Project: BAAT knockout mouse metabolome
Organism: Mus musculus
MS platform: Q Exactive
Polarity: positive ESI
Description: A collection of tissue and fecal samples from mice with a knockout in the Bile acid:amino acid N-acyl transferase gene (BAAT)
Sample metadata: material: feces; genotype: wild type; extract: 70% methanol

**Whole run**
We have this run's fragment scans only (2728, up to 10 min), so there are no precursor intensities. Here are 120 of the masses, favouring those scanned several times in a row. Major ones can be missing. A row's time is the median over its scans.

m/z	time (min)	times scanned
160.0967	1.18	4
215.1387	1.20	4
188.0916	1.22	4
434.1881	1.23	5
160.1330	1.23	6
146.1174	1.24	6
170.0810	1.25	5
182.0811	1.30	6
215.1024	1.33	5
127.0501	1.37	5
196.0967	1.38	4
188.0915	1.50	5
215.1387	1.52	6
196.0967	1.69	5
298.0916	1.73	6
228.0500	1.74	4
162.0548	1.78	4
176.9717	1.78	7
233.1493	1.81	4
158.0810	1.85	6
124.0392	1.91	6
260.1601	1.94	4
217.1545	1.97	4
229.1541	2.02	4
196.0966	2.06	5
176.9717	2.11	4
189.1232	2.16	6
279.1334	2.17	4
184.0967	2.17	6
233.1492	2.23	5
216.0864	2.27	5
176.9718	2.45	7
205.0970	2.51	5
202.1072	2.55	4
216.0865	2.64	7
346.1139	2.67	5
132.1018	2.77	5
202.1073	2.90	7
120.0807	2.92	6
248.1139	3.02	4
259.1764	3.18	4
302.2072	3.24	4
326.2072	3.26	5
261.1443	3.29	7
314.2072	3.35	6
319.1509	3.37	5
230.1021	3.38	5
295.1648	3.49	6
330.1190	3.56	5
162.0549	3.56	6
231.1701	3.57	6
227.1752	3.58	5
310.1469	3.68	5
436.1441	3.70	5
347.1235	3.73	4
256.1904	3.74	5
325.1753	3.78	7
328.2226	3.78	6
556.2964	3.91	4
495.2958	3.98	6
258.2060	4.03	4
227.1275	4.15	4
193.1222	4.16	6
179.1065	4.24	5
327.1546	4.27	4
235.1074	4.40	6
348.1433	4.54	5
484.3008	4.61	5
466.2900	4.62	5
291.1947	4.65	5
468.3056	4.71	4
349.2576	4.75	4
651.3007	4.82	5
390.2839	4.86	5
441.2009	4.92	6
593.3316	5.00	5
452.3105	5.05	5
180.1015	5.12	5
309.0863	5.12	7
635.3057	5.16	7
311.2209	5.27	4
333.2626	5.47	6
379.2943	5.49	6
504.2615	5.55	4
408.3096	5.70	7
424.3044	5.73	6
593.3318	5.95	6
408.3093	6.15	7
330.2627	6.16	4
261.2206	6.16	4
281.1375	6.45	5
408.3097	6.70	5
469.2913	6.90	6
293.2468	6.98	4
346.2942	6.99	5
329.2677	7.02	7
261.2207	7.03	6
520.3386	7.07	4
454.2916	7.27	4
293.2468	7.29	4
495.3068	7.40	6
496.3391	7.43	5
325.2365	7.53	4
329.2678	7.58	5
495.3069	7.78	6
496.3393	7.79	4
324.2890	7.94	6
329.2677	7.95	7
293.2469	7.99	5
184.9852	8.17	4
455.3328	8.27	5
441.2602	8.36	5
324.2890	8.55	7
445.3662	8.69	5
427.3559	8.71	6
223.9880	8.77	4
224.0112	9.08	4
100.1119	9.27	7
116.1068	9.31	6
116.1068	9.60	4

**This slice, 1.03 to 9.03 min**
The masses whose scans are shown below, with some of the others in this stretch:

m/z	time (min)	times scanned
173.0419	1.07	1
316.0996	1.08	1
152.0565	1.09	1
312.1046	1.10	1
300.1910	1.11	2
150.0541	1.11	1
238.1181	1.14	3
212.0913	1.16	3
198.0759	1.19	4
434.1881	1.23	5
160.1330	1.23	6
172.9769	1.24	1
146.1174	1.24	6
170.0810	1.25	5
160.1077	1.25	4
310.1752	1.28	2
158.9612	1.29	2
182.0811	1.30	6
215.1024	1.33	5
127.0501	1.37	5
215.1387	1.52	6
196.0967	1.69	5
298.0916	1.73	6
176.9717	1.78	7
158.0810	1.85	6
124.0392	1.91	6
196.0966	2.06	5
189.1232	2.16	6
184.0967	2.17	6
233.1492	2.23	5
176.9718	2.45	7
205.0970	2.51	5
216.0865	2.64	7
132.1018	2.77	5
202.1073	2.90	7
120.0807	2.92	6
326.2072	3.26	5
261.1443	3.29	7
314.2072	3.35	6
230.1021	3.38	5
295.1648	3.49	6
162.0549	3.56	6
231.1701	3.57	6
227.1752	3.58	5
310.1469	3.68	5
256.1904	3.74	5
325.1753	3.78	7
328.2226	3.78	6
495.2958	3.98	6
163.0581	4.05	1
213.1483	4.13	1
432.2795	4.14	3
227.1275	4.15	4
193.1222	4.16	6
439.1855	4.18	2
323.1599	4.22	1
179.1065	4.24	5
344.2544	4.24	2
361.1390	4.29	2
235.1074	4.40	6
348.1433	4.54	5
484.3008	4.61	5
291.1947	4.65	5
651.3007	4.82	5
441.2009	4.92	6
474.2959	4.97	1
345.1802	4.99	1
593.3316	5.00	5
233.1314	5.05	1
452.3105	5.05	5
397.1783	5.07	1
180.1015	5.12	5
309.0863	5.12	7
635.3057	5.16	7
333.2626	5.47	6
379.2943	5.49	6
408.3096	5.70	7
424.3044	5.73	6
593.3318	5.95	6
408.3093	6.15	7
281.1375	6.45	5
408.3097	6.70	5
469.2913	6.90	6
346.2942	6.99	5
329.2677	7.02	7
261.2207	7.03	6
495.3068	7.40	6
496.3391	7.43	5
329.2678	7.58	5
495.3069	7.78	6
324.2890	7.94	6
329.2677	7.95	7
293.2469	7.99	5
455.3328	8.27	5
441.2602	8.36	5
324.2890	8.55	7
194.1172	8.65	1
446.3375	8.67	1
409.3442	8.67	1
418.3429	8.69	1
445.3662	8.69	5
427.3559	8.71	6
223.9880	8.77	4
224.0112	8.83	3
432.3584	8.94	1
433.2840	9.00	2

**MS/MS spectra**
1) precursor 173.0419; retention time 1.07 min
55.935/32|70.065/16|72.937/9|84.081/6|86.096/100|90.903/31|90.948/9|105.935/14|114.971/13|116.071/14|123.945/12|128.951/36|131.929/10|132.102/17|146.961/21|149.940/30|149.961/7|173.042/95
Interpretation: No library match. No confident formula.

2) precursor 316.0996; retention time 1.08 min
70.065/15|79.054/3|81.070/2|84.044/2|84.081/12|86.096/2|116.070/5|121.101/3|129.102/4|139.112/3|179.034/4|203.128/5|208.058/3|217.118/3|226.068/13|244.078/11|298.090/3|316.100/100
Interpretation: Tentatively N-Acetylmuramic Acid, CC(=O)NC1C(O)OC(CO)C(O)C1OC(C)C(=O)O or a related isomer (C11H19NO8, [M+Na]+). Confidence 0.55.
Chance of each structure for C11H19NO8 [M+Na]+:
N-Acetylmuramic Acid, CC(=O)NC1C(O)OC(CO)C(O)C1OC(C)C(=O)O: 49%
other: 51%
Peak formulas, by exact mass:
70.065 C4H8N+
79.054 C6H7+
81.070 C6H9+
84.044 C4H6NO+
84.081 C5H10N+
86.096 C5H12N+
116.070 C5H10NO2+
121.101 C9H13+ loss of C2H6NNaO8
139.112 C9H15O+ loss of C2H4NNaO7
179.034 C9H7O4+
203.128 C10H19O4+ loss of CNNaO4
208.058 C8H11NNaO4+ loss of C3H8O4
226.068 C8H13NNaO5+ loss of C3H6O3
244.078 C8H15NNaO6+ loss of C3H4O2
298.090 C11H17NNaO7+ loss of H2O
316.100 C11H19NNaO8+ precursor

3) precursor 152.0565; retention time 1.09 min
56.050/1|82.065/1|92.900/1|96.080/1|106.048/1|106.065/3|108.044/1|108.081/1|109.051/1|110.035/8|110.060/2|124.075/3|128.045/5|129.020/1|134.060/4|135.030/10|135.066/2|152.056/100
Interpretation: The ion is C5H6N5O+.

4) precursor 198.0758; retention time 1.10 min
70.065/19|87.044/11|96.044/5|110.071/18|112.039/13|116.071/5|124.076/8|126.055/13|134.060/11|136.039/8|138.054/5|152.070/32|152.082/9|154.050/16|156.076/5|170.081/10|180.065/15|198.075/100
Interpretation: Tentatively Succinyl-L-proline, O=C(O)CCC(=O)N1CCCC1C(=O)O or a related isomer (C9H13NO5, [M+H-H2O]+). Confidence 0.52.
Chance of each structure for C9H13NO5 [M+H-H2O]+:
Succinyl-L-proline, O=C(O)CCC(=O)N1CCCC1C(=O)O: 50%
other: 50%
Peak formulas, by exact mass:
70.065 C4H8N+ loss of C5H4O4
87.044 C4H7O2+ loss of C5H5NO2
96.044 C5H6NO+ loss of C4H6O3
112.039 C5H6NO2+ loss of C4H6O2
116.071 C5H10NO2+ loss of C4H2O2
124.076 C7H10NO+ loss of C2H2O3
126.055 C6H8NO2+ loss of C3H4O2
134.060 C8H8NO+ loss of CH2O2 + H2O
136.039 C7H6NO2+ loss of C2H6O2
138.054 C7H8NO2+ loss of C2H4O2
152.070 C8H10NO2+ loss of CH2O2
154.050 C7H8NO3+ loss of C2H4O
170.081 C8H12NO3+ loss of CO
180.065 C9H10NO3+ loss of H2O
198.075 C9H12NO4+ precursor

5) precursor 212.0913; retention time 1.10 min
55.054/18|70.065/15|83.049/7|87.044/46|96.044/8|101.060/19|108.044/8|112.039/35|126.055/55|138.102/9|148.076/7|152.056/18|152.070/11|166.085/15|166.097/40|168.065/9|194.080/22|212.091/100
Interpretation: Ion C10H14NO4+, likely [M+H]+ of C10H13NO4; structure open. Confidence 0.76.
Peak formulas, by exact mass:
55.054 C4H7+ loss of C6H7NO4
70.065 C4H8N+ loss of C6H6O4
83.049 C5H7O+ loss of C5H7NO3
87.044 C4H7O2+ loss of C6H7NO2
96.044 C5H6NO+ loss of C5H8O3
101.060 C5H9O2+ loss of C5H5NO2
108.044 C6H6NO+ loss of C4H8O3
112.039 C5H6NO2+ loss of C5H8O2
126.055 C6H8NO2+ loss of C4H6O2
148.076 C9H10NO+ loss of CH2O2 + H2O
152.070 C8H10NO2+ loss of C2H4O2
166.085 C9H12NO2+ loss of CH2O2
168.065 C8H10NO3+ loss of C2H4O
194.080 C10H12NO3+ loss of H2O
212.091 C10H14NO4+ precursor

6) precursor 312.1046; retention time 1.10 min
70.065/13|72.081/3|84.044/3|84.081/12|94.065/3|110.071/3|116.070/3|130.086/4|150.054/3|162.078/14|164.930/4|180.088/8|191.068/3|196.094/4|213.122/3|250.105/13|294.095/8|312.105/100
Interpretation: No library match. No confident formula. Mass differences fit H2O to 294.095. By mass alone: 130.086 C6H12NO2+, 116.070 C5H10NO2+, 110.071 C5H8N3+, 94.065 C6H8N+, 84.081 C5H10N+, 84.044 C4H6NO+, 72.081 C4H10N+, 70.065 C4H8N+.

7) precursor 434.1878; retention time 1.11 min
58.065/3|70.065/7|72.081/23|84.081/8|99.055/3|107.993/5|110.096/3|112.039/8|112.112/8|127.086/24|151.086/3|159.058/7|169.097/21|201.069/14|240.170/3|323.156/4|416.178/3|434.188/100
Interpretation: Ion C17H32N5O4S2+, likely [M+H]+ of C17H31N5O4S2; structure open. Confidence 0.85. Likely class: Carboxylic acids and derivatives.
Peak formulas, by exact mass:
58.065 C3H8N+
70.065 C4H8N+
72.081 C4H10N+
84.081 C5H10N+
99.055 C4H7N2O+
107.993 C2H6NS2+
110.096 C7H12N+
112.039 C5H6NO2+
112.112 C7H14N+
127.086 C6H11N2O+
151.086 C8H11N2O+
159.058 C6H11N2OS+
169.097 C8H13N2O2+
240.170 C12H22N3O2+ loss of C5H10N2O2S2
323.156 C12H27N4O2S2+ loss of C5H5NO2
416.178 C17H30N5O3S2+ loss of H2O
434.188 C17H32N5O4S2+ precursor

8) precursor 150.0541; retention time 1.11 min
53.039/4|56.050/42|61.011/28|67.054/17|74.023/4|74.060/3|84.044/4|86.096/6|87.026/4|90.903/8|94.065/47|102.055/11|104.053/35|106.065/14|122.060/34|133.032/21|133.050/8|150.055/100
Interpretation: [M+H-H2O]+ of C8H9NO3, probably Pyridoxal, Cc1ncc(CO)c(C=O)c1O.

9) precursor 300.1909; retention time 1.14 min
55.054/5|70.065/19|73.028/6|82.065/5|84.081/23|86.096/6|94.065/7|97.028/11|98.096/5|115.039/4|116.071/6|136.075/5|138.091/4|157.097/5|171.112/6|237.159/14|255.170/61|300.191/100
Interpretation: Tentative composition C14H26N3O4+. Confidence 0.65.
Peak formulas, by exact mass:
55.054 C4H7+
70.065 C4H8N+
73.028 C3H5O2+
82.065 C5H8N+
84.081 C5H10N+
86.096 C5H12N+
94.065 C6H8N+
97.028 C5H5O2+
98.096 C6H12N+
115.039 C5H7O3+ loss of C9H19N3O
116.071 C5H10NO2+ loss of C9H16N2O2
136.075 C8H10NO+ loss of C6H16N2O3
138.091 C8H12NO+ loss of C6H14N2O3
157.097 C7H13N2O2+ loss of C7H13NO2
171.112 C8H15N2O2+ loss of C6H11NO2
237.159 C13H21N2O2+ loss of CH5NO2
255.170 C13H23N2O3+ loss of CH3NO
300.191 C14H26N3O4+ precursor

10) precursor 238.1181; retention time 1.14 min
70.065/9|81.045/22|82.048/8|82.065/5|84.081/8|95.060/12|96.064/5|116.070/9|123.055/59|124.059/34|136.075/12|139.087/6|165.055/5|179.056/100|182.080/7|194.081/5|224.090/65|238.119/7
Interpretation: The ion is C11H16N3O3+. A better scan would help confirm this.

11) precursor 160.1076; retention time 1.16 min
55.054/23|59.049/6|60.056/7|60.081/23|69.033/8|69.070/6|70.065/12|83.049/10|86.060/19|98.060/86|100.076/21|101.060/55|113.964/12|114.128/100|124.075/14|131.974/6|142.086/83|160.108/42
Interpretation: Ion C6H14N3O2+, likely [M+H]+ of C6H13N3O2; structure open. Confidence 0.71.
Chance of each structure for C6H13N3O2 [M+H]+:
delta-guanidinovaleric acid, N=C(N)NCCCCC(=O)O: 20%
4-(diaminomethylideneamino)-2-methylbutanoic acid, CC(CCN=C(N)N)C(=O)O: 3%
other: 77%
Peak formulas, by exact mass:
55.054 C4H7+ loss of C2H7N3O2
59.049 C3H7O+ loss of C3H7N3O
60.081 C3H10N+ loss of C3H4N2O2
69.033 C4H5O+ loss of C2H9N3O
69.070 C5H9+ loss of CH5N3O2
70.065 C4H8N+ loss of C2H6N2O2
83.049 C5H7O+ loss of CH7N3O
86.060 C4H8NO+ loss of C2H6N2O
98.060 C5H8NO+ loss of CH6N2O
100.076 C5H10NO+ loss of CH4N2O
101.060 C5H9O2+ loss of CH5N3
160.108 C6H14N3O2+ precursor

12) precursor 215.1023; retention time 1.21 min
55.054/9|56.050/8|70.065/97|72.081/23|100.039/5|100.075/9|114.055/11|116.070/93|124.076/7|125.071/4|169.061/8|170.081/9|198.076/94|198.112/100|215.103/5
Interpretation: Ion C9H15N2O4+, likely [M+H]+ of C9H14N2O4; structure open. Confidence 0.95. Likely class: Carboxylic acids and derivatives.
Chance of each structure for C9H14N2O4 [M+H]+:
NC(=O)CCC(=O)N1CCCC1C(=O)O (in silico): 18%
other: 82%
Peak formulas, by exact mass:
55.054 C4H7+ loss of C5H8N2O4
56.050 C3H6N+ loss of C6H9NO4
70.065 C4H8N+ loss of C5H7NO4
72.081 C4H10N+ loss of C5H5NO4
100.039 C4H6NO2+ loss of C5H9NO2
100.075 C5H10NO+ loss of C4H5NO3
114.055 C5H8NO2+ loss of C4H7NO2
116.070 C5H10NO2+ loss of C4H5NO2
124.076 C7H10NO+ loss of C2H5NO3
125.071 C6H9N2O+ loss of C3H6O3
169.061 C7H9N2O3+ loss of C2H6O
170.081 C8H12NO3+ loss of CH3NO
198.076 C9H12NO4+ loss of NH3
215.103 C9H15N2O4+ precursor

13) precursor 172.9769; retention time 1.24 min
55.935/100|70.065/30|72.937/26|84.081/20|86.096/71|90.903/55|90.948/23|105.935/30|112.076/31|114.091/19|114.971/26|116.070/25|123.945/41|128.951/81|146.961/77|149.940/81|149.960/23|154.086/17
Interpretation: Likely inorganic or metal-containing ion. Confidence 0.80.

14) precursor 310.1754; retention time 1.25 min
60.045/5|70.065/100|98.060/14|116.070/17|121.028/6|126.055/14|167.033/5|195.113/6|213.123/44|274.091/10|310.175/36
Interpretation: [M+H]+ of C15H23N3O4; probably Pro-Pro-Pro, O=C(O)C1CCCN1C(=O)C1CCCN1C(=O)C1CCCN1 or a near isomer. Confidence 0.77. Likely class: Polypeptides.
Peak formulas, by exact mass:
60.045 C2H6NO+
70.065 C4H8N+
98.060 C5H8NO+
116.070 C5H10NO2+ loss of C10H14N2O2
121.028 C7H5O2+ loss of C8H19N3O2
126.055 C6H8NO2+ loss of C9H16N2O2
167.033 C8H7O4+ loss of C7H17N3
195.113 C10H15N2O2+ loss of C5H9NO2
213.123 C10H17N2O3+ loss of C5H7NO
310.175 C15H24N3O4+ precursor

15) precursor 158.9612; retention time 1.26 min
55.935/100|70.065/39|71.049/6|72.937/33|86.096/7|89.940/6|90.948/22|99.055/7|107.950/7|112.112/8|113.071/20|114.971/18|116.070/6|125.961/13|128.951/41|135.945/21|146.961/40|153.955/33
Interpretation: Likely inorganic or metal-containing ion. Confidence 0.80.

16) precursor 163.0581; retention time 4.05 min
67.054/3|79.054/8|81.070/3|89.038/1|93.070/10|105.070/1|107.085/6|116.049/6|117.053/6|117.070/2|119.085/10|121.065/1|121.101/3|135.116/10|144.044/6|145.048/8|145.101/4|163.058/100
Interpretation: Tentative composition C9H8NO2+. What was isolated is the M+1 isotope of that ion.

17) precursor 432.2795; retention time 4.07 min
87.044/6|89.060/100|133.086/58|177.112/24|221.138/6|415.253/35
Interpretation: [M+NH4]+ of C18H38O10, probably Nonaethylene glycol, OCCOCCOCCOCCOCCOCCOCCOCCOCCO. Confidence 0.88. Likely class: Organooxygen compounds.
Chance of each structure for C18H38O10 [M+NH4]+:
Nonaethylene glycol, OCCOCCOCCOCCOCCOCCOCCOCCOCCO: 88%
other: 12%
Peak formulas, by exact mass:
87.044 C4H7O2+
89.060 C4H9O2+ from *CCOCCO
133.086 C6H13O3+ from *CCOCCOCCO
177.112 C8H17O4+ from *CCOCCOCCOCCO
221.138 C10H21O5+ from *CCOCCOCCOCCOCCO
415.253 C18H39O10+ loss of NH3

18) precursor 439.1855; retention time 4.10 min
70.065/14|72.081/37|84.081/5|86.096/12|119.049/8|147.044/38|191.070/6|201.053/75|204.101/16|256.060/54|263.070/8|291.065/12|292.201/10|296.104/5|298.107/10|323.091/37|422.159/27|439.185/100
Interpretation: Ion C24H27N2O6+, likely [M+H]+ of C24H26N2O6; structure open. A better scan would help confirm this. Confidence 0.78.
Peak formulas, by exact mass:
70.065 C4H8N+
72.081 C4H10N+
84.081 C5H10N+
86.096 C5H12N+
119.049 C8H7O+
147.044 C9H7O2+
191.070 C11H11O3+
204.101 C12H14NO2+
256.060 C14H10NO4+ loss of C10H17NO2
263.070 C17H11O3+ loss of C7H16N2O3
291.065 C18H11O4+ loss of C6H16N2O2
298.107 C17H16NO4+ loss of C7H11NO2
323.091 C19H15O5+ loss of C5H12N2O
422.159 C24H24NO6+ loss of NH3
439.185 C24H27N2O6+ precursor

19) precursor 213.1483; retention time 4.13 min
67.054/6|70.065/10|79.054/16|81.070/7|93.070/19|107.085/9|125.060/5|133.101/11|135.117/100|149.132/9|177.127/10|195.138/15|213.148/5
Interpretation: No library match. No confident formula. Mass differences fit H2O to 195.138, 2 H2O to 177.127. By mass alone: 149.132 C11H17+, 135.117 C10H15+, 107.085 C8H11+, 93.070 C7H9+, 81.070 C6H9+, 79.054 C6H7+, 67.054 C5H7+.

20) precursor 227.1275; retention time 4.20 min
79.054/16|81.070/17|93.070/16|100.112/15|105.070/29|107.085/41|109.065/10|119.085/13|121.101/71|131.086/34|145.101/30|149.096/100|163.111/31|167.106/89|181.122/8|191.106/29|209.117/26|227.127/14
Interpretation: Ion C12H19O4+, likely [M+H]+ of C12H18O4; structure open. Confidence 0.84.
Peak formulas, by exact mass:
79.054 C6H7+ loss of C6H12O4
81.070 C6H9+ loss of C6H10O4
93.070 C7H9+ loss of C5H10O4
105.070 C8H9+ loss of C4H10O4
107.085 C8H11+ loss of C4H8O4
109.065 C7H9O+ loss of C5H10O3
119.085 C9H11+ loss of C3H8O4
121.101 C9H13+ loss of C3H6O4
131.086 C10H11+
145.101 C11H13+
149.096 C10H13O+ loss of C2H6O3
163.111 C11H15O+ loss of CH2O2 + H2O
167.106 C10H15O2+ loss of C2H4O2
181.122 C11H17O2+ loss of CH2O2
191.106 C12H15O2+ loss of 2 H2O
209.117 C12H17O3+ loss of H2O
227.127 C12H19O4+ precursor

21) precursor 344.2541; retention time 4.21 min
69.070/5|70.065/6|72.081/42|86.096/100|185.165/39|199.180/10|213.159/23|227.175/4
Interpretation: Ion C17H34N3O4+, likely [M+H]+ of C17H33N3O4; structure open. Confidence 0.99. Likely class: Polypeptides.
Chance of each structure for C17H33N3O4 [M+H]+:
Val-Ile-Ile, CCC(C)C(NC(=O)C(NC(=O)C(N)C(C)C)C(C)CC)C(=O)O: 6%
Val-Ile-Leu, CCC(C)C(NC(=O)C(N)C(C)C)C(=O)NC(CC(C)C)C(=O)O: 4%
Val-Leu-Ile, CCC(C)C(NC(=O)C(CC(C)C)NC(=O)C(N)C(C)C)C(=O)O: 3%
other: 87%
Peak formulas, by exact mass:
69.070 C5H9+
70.065 C4H8N+
72.081 C4H10N+
86.096 C5H12N+
185.165 C10H21N2O+ loss of C7H13NO3
199.180 C11H23N2O+ loss of C6H11NO3
213.159 C11H21N2O2+ loss of C6H13NO2
227.175 C12H23N2O2+ loss of C5H11NO2

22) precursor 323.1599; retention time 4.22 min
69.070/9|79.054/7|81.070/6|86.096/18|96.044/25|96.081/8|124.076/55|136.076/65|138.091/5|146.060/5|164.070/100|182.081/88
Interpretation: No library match. Candidate ion formulas, none certain: C16H23N2O5+ 0.88. If right, neutral C16H22N2O5, [M+H]+. Assuming C16H23N2O5+: assigned product ions: 182.081 C9H12NO3+, 164.070 C9H10NO2+, 146.060 C9H8NO+, 138.091 C8H12NO+, 136.076 C8H10NO+, 124.076 C7H10NO+, 96.081 C6H10N+, 96.044 C5H6NO+, 86.096 C5H12N+, 81.070 C6H9+, 79.054 C6H7+, 69.070 C5H9+.

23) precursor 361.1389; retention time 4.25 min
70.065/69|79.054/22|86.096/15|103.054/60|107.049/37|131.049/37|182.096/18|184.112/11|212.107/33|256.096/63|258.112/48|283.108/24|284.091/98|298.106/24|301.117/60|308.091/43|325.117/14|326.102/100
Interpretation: Tentative composition C18H21N2O6+. A better scan would help confirm this. Confidence 0.61.
Peak formulas, by exact mass:
70.065 C4H8N+
79.054 C6H7+
86.096 C5H12N+
103.054 C8H7+
107.049 C7H7O+
131.049 C9H7O+
182.096 C13H12N+ loss of C5H9NO6
184.112 C13H14N+ loss of C5H7NO6
212.107 C14H14NO+ loss of C4H7NO5
256.096 C15H14NO3+ loss of C3H7NO3
258.112 C15H16NO3+ loss of C3H5NO3
283.108 C16H15N2O3+ loss of C2H6O3
284.091 C16H14NO4+ loss of C2H7NO2
298.106 C17H16NO4+ loss of CH5NO2
301.117 C16H17N2O4+ loss of C2H4O2
308.091 C18H14NO4+ loss of 2 H2O + NH3
325.117 C18H17N2O4+ loss of 2 H2O
326.102 C18H16NO5+ loss of H2O + NH3

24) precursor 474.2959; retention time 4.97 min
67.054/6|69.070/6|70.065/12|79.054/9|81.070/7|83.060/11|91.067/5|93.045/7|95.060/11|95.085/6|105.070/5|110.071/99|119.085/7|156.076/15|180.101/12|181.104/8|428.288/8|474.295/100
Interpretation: The ion is C26H40N3O5+. Confidence 0.97. Likely class: Carboxylic acids and derivatives.
Peak formulas, by exact mass:
67.054 C5H7+
69.070 C5H9+
70.065 C4H8N+
79.054 C6H7+
81.070 C6H9+
83.060 C4H7N2+
93.045 C5H5N2+
95.060 C5H7N2+
95.085 C7H11+
105.070 C8H9+
110.071 C5H8N3+
119.085 C9H11+
156.076 C6H10N3O2+
180.101 C10H14NO2+
474.295 C26H40N3O5+ precursor

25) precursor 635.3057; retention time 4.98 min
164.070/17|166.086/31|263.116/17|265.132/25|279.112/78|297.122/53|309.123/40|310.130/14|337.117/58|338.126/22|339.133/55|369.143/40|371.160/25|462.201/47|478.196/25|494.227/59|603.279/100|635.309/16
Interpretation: Ion C34H43N4O8+, likely [M+H]+ of C34H42N4O8; structure open. Confidence 0.95. Likely class: Tetrapyrroles and derivatives.
Chance of each structure for C34H42N4O8 [M+H]+:
CCC1=C(C)C(=O)NC1Cc1[nH]c2c(c1C)C(=O)C(C(=O)OC)C2c1[nH]c(CC2NC(=O)C(CCO)=C2C)c(C)c1CCC(=O)O (in silico): 7%
C=CC1=C(C)C(Cc2[nH]c(C3c4[nH]c(CC5NC(=O)C(C)C5CCO)c(C)c4C(=O)C3C(=O)OC)c(CCC(=O)O)c2C)NC1=O (in silico): 3%
other: 90%
Peak formulas, by exact mass:
164.070 C9H10NO2+
166.086 C9H12NO2+
265.132 C17H17N2O+
279.112 C17H15N2O2+
297.122 C17H17N2O3+
309.123 C18H17N2O3+
310.130 C18H18N2O3+•
337.117 C19H17N2O4+
338.126 C19H18N2O4+•
339.133 C19H19N2O4+
369.143 C20H21N2O5+
371.160 C20H23N2O5+
462.201 C26H28N3O5+ loss of C8H15NO3
478.196 C26H28N3O6+ loss of C8H15NO2
494.227 C27H32N3O6+ loss of C7H11NO2
603.279 C33H39N4O7+ loss of CH4O
635.309 C34H43N4O8+ precursor

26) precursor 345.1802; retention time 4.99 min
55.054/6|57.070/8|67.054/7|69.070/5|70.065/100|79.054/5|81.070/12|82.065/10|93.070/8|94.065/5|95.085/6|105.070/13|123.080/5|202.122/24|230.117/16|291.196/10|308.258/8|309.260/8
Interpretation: Ion C19H25N2O4+, likely [M+H]+ of C19H24N2O4; structure open. Confidence 0.90.
Chance of each structure for C19H24N2O4 [M+H]+:
O=C(O)C1CCCN1C(=O)C1CCCN1C(=O)CCc1ccccc1 (in silico): 15%
other: 85%
Peak formulas, by exact mass:
55.054 C4H7+
57.070 C4H9+
67.054 C5H7+
69.070 C5H9+
70.065 C4H8N+
79.054 C6H7+
81.070 C6H9+
82.065 C5H8N+
93.070 C7H9+
94.065 C6H8N+
95.085 C7H11+
105.070 C8H9+
123.080 C8H11O+
202.122 C13H16NO+ loss of C6H9NO3
230.117 C14H16NO2+ loss of C5H9NO2

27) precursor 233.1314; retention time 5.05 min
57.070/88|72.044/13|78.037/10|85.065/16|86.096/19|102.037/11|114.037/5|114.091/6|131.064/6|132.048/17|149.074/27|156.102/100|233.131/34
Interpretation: The ion is C10H21N2O2S+. Confidence 1.00. Likely class: Carboxylic acids and derivatives.
Peak formulas, by exact mass:
57.070 C4H9+ loss of C6H12N2O2S
72.044 C3H6NO+ loss of C7H15NOS
78.037 C2H8NS+ loss of C8H13NO2
85.065 C5H9O+ loss of C5H12N2OS
86.096 C5H12N+ loss of C5H9NO2S
102.037 C4H8NS+ loss of C6H13NO2
114.037 C5H8NS+ loss of C5H13NO2
114.091 C6H12NO+ loss of C4H9NOS
131.064 C5H11N2S+ loss of C5H10O2
132.048 C5H10NOS+ loss of C5H11NO
149.074 C5H13N2OS+ loss of C5H8O
156.102 C8H14NO2+ loss of C2H7NS
233.131 C10H21N2O2S+ precursor

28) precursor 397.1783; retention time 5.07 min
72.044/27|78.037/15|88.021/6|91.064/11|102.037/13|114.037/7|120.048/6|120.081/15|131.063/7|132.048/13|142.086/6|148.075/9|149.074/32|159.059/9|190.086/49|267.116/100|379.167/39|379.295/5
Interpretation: Ion C19H29N2O5S+, likely [M+H]+ of C19H28N2O5S; structure open. Confidence 1.00.
Chance of each structure for C19H28N2O5S [M+H]+:
CC(C)(CO)C(O)C(=O)NCCC(=O)NCCSC(=O)Cc1ccccc1 (in silico): 24%
other: 76%
Peak formulas, by exact mass:
72.044 C3H6NO+
78.037 C2H8NS+
88.021 C3H6NS+
102.037 C4H8NS+
114.037 C5H8NS+
120.048 C4H10NOS+
120.081 C8H10N+
131.063 C5H11N2S+
132.048 C5H10NOS+
142.086 C7H12NO2+
148.075 C9H10NO+
149.074 C5H13N2OS+
159.059 C6H11N2OS+
190.086 C11H12NO2+
267.116 C13H19N2O2S+ loss of C6H10O3
379.167 C19H27N2O4S+ loss of H2O

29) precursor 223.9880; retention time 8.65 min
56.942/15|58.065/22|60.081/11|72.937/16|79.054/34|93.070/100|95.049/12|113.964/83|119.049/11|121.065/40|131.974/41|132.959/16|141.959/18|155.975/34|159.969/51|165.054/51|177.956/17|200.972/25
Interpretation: Likely inorganic or metal-containing ion. Confidence 0.80.

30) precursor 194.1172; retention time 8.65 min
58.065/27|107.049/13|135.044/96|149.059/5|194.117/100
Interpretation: [M]+ of C11H16NO2; best candidate, uncertain: (4-carboxyphenyl)methyl-trimethylazanium, C[N+](C)(C)Cc1ccc(C(=O)O)cc1. Confidence 0.58.
Chance of each structure for C11H16NO2 [M]+:
(4-carboxyphenyl)methyl-trimethylazanium, C[N+](C)(C)Cc1ccc(C(=O)O)cc1: 58%
(3-carboxyphenyl)methyl-trimethylazanium, C[N+](C)(C)Cc1cccc(C(=O)O)c1: 6%
other: 36%
Peak formulas, by exact mass:
58.065 C3H8N+ loss of C8H8O2
107.049 C7H7O+ loss of C4H9NO
135.044 C8H7O2+ loss of C3H9N
149.059 C9H9O2+ loss of C2H7N
194.117 C11H16NO2+ precursor

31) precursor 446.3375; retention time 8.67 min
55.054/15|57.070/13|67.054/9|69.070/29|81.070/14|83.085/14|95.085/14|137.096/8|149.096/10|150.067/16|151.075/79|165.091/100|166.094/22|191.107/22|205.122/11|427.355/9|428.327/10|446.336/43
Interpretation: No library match. Candidate ion formulas, none certain: C26H44N3O3+ 0.68; C24H49NO4P+ 0.31. If right, neutral C26H43N3O3, [M+H]+. Assuming C26H44N3O3+: peaks explained: 428.327 C26H42N3O2+, 205.122 C13H17O2+, 191.107 C12H15O2+, 165.091 C10H13O2+, 151.075 C9H11O2+, 149.096 C10H13O+, 137.096 C9H13O+, 95.085 C7H11+, 83.085 C6H11+, 81.070 C6H9+, 69.070 C5H9+, 67.054 C5H7+, 57.070 C4H9+, 55.054 C4H7+. Mass differences fit H2O to 428.327.

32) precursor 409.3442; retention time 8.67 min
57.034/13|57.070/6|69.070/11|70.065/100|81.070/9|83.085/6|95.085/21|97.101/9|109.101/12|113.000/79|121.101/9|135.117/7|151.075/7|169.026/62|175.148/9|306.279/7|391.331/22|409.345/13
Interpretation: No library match. No confident formula. By mass alone: 151.075 C9H11O2+, 135.117 C10H15+, 121.101 C9H13+, 109.101 C8H13+, 97.101 C7H13+, 95.085 C7H11+, 83.085 C6H11+, 81.070 C6H9+, 70.065 C4H8N+, 69.070 C5H9+, 57.070 C4H9+, 57.034 C3H5O+.

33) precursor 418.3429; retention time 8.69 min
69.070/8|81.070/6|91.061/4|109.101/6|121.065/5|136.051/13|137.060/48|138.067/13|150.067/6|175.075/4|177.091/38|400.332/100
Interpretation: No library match. Candidate ion formulas, none certain: C25H44N3O2+ 0.69. If right, neutral C25H43N3O2, [M+H]+. Assuming C25H44N3O2+: peaks explained: 400.332 C25H42N3O+, 177.091 C11H13O2+, 175.075 C11H11O2+, 137.060 C8H9O2+, 121.065 C8H9O+, 109.101 C8H13+, 81.070 C6H9+, 69.070 C5H9+. Mass differences fit H2O to 400.332.

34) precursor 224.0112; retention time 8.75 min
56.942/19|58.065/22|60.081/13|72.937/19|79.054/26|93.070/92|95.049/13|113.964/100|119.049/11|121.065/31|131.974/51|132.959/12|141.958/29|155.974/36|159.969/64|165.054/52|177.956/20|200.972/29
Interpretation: Likely inorganic or metal-containing ion. A better scan would help confirm this. Confidence 0.78.

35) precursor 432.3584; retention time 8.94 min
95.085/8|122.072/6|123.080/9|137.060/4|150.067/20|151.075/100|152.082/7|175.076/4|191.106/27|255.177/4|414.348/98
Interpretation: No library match. Candidate ion formulas, none certain: C26H46N3O2+ 0.30. Mass differences fit H2O to 414.348. By mass alone: 123.080 C8H11O+, 95.085 C7H11+.

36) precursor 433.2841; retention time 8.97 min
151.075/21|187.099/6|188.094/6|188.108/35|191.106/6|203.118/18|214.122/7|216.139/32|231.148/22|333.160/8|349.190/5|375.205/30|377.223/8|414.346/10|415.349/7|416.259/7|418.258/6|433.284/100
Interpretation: [M+H]+ of C28H36N2O2, probably CCOc1ccc2c(c1)C(C)=CC(C)(C)N2c1cc(OCC)cc2c1NC(C)(C)C=C2C. Confidence 0.78. Likely class: Quinolines and derivatives.
Chance of each structure for C28H36N2O2 [M+H]+:
CCOc1ccc2c(c1)C(C)=CC(C)(C)N2c1cc(OCC)cc2c1NC(C)(C)C=C2C: 78%
other: 22%
Peak formulas, by exact mass:
151.075 C9H11O2+
187.099 C12H13NO+•
188.094 C11H12N2O+•
188.108 C12H14NO+
191.106 C12H15O2+
203.118 C12H15N2O+
214.122 C14H16NO+
231.148 C14H19N2O+
333.160 C21H21N2O2+ loss of C7H16
349.190 C22H25N2O2+ loss of C6H12
375.205 C24H27N2O2+ loss of C4H10
377.223 C24H29N2O2+ loss of C4H8
416.259 C28H34NO2+ loss of NH3
433.284 C28H37N2O2+ precursor

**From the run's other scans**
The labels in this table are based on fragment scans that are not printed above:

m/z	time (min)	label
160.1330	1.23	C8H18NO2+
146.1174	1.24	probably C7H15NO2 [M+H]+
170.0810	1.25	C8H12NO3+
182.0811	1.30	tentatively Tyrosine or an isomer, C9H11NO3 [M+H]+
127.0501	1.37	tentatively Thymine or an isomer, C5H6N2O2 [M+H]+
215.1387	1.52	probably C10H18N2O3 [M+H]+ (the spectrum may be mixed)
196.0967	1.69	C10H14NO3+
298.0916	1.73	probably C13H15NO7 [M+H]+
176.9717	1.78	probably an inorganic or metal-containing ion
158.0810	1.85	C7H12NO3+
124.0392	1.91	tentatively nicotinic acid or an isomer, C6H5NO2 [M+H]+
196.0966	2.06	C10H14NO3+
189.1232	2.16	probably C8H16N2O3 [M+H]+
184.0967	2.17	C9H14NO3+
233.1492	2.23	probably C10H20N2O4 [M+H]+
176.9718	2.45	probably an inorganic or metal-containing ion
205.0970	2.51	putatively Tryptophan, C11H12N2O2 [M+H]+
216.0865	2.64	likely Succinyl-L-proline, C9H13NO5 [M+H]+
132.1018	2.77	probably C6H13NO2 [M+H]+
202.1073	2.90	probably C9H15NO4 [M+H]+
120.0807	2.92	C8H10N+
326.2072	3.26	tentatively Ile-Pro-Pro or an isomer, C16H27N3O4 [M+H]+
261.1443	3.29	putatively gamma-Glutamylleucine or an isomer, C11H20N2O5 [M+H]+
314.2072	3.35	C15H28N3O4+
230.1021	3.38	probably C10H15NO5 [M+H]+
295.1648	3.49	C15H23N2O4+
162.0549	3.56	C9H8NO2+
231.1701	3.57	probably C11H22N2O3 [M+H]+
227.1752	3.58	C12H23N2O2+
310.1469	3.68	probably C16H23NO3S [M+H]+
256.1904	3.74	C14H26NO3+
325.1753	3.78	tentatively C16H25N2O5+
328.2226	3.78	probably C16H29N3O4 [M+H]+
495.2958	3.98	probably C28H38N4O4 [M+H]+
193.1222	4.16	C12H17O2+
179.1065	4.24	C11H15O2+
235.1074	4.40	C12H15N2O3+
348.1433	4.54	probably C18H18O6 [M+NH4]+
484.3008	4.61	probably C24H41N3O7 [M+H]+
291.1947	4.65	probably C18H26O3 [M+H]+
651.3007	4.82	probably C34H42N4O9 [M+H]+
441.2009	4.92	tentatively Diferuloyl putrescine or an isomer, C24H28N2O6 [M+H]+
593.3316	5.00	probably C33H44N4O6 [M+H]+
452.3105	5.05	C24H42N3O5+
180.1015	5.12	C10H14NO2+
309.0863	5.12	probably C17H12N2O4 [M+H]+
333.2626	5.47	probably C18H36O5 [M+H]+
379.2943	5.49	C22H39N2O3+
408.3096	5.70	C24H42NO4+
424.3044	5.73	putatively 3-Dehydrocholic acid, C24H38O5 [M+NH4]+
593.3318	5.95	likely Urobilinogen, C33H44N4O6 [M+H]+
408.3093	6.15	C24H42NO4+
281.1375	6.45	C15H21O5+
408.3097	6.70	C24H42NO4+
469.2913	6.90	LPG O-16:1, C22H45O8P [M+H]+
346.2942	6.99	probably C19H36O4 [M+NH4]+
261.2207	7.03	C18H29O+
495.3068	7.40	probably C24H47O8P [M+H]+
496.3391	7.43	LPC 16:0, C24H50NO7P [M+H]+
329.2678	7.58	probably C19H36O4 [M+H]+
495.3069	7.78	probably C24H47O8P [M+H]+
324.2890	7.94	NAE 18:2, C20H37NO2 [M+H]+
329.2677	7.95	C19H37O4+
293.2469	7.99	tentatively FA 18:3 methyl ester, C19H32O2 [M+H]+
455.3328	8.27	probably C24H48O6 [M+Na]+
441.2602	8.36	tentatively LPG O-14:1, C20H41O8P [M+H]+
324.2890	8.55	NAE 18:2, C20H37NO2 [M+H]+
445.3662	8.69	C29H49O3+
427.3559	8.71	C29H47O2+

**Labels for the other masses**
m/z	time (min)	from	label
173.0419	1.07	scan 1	unknown
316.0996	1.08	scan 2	tentatively N-Acetylmuramic Acid or an isomer, C11H19NO8 [M+Na]+
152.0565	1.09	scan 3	probably C5H6N5O+
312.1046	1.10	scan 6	unknown
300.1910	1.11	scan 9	tentatively C14H26N3O4+
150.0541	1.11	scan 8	likely Pyridoxal, C8H9NO3 [M+H-H2O]+
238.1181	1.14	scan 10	probably C11H16N3O3+
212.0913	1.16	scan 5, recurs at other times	probably C10H13NO4 [M+H]+ (perhaps background, or a peak's tail)
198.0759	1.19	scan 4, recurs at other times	tentatively Succinyl-L-proline or an isomer, C9H13NO5 [M+H-H2O]+ (perhaps background, or a peak's tail)
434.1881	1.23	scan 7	probably C17H31N5O4S2 [M+H]+
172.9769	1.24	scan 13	probably an inorganic or metal-containing ion
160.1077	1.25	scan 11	probably C6H13N3O2 [M+H]+
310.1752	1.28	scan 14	likely Pro-Pro-Pro or an isomer, C15H23N3O4 [M+H]+
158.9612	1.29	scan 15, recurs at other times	probably an inorganic or metal-containing ion (perhaps background, or a peak's tail)
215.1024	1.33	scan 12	probably C9H14N2O4 [M+H]+
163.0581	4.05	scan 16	perhaps an isotope peak of C9H8NO2+
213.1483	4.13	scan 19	unknown
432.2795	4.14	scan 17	likely Nonaethylene glycol, C18H38O10 [M+NH4]+, usually a lab contaminant
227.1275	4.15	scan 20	probably C12H18O4 [M+H]+
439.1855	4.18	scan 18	probably C24H26N2O6 [M+H]+
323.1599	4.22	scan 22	unknown
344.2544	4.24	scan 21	probably C17H33N3O4 [M+H]+
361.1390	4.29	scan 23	tentatively C18H21N2O6+
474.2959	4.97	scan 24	C26H40N3O5+
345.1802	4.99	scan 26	probably C19H24N2O4 [M+H]+
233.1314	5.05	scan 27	C10H21N2O2S+
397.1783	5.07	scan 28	probably C19H28N2O5S [M+H]+
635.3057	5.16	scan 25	probably C34H42N4O8 [M+H]+
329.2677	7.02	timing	probably [M+H]+ of the molecule that gives 346.2942 (C19H36O4)
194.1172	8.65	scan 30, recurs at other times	tentatively (4-carboxyphenyl)methyl-trimethylazanium, C11H16NO2 [M]+, usually a lab contaminant (perhaps background, or a peak's tail)
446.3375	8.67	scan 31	unknown
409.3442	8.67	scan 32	unknown
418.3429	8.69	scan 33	unknown
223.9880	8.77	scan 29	probably an inorganic or metal-containing ion
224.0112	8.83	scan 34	probably an inorganic or metal-containing ion
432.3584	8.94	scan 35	unknown
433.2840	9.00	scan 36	likely CCOc1ccc2c(c1)C(C)=CC(C)(C)N2c1cc(OCC)cc2c1NC(C)(C)C=C2C, C28H36N2O2 [M+H]+, usually a lab contaminant

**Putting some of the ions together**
- At 6.99 min, 2 masses probably come from one molecule, C19H36O4: 346.2942 [M+NH4]+ and 329.2677 [M+H]+.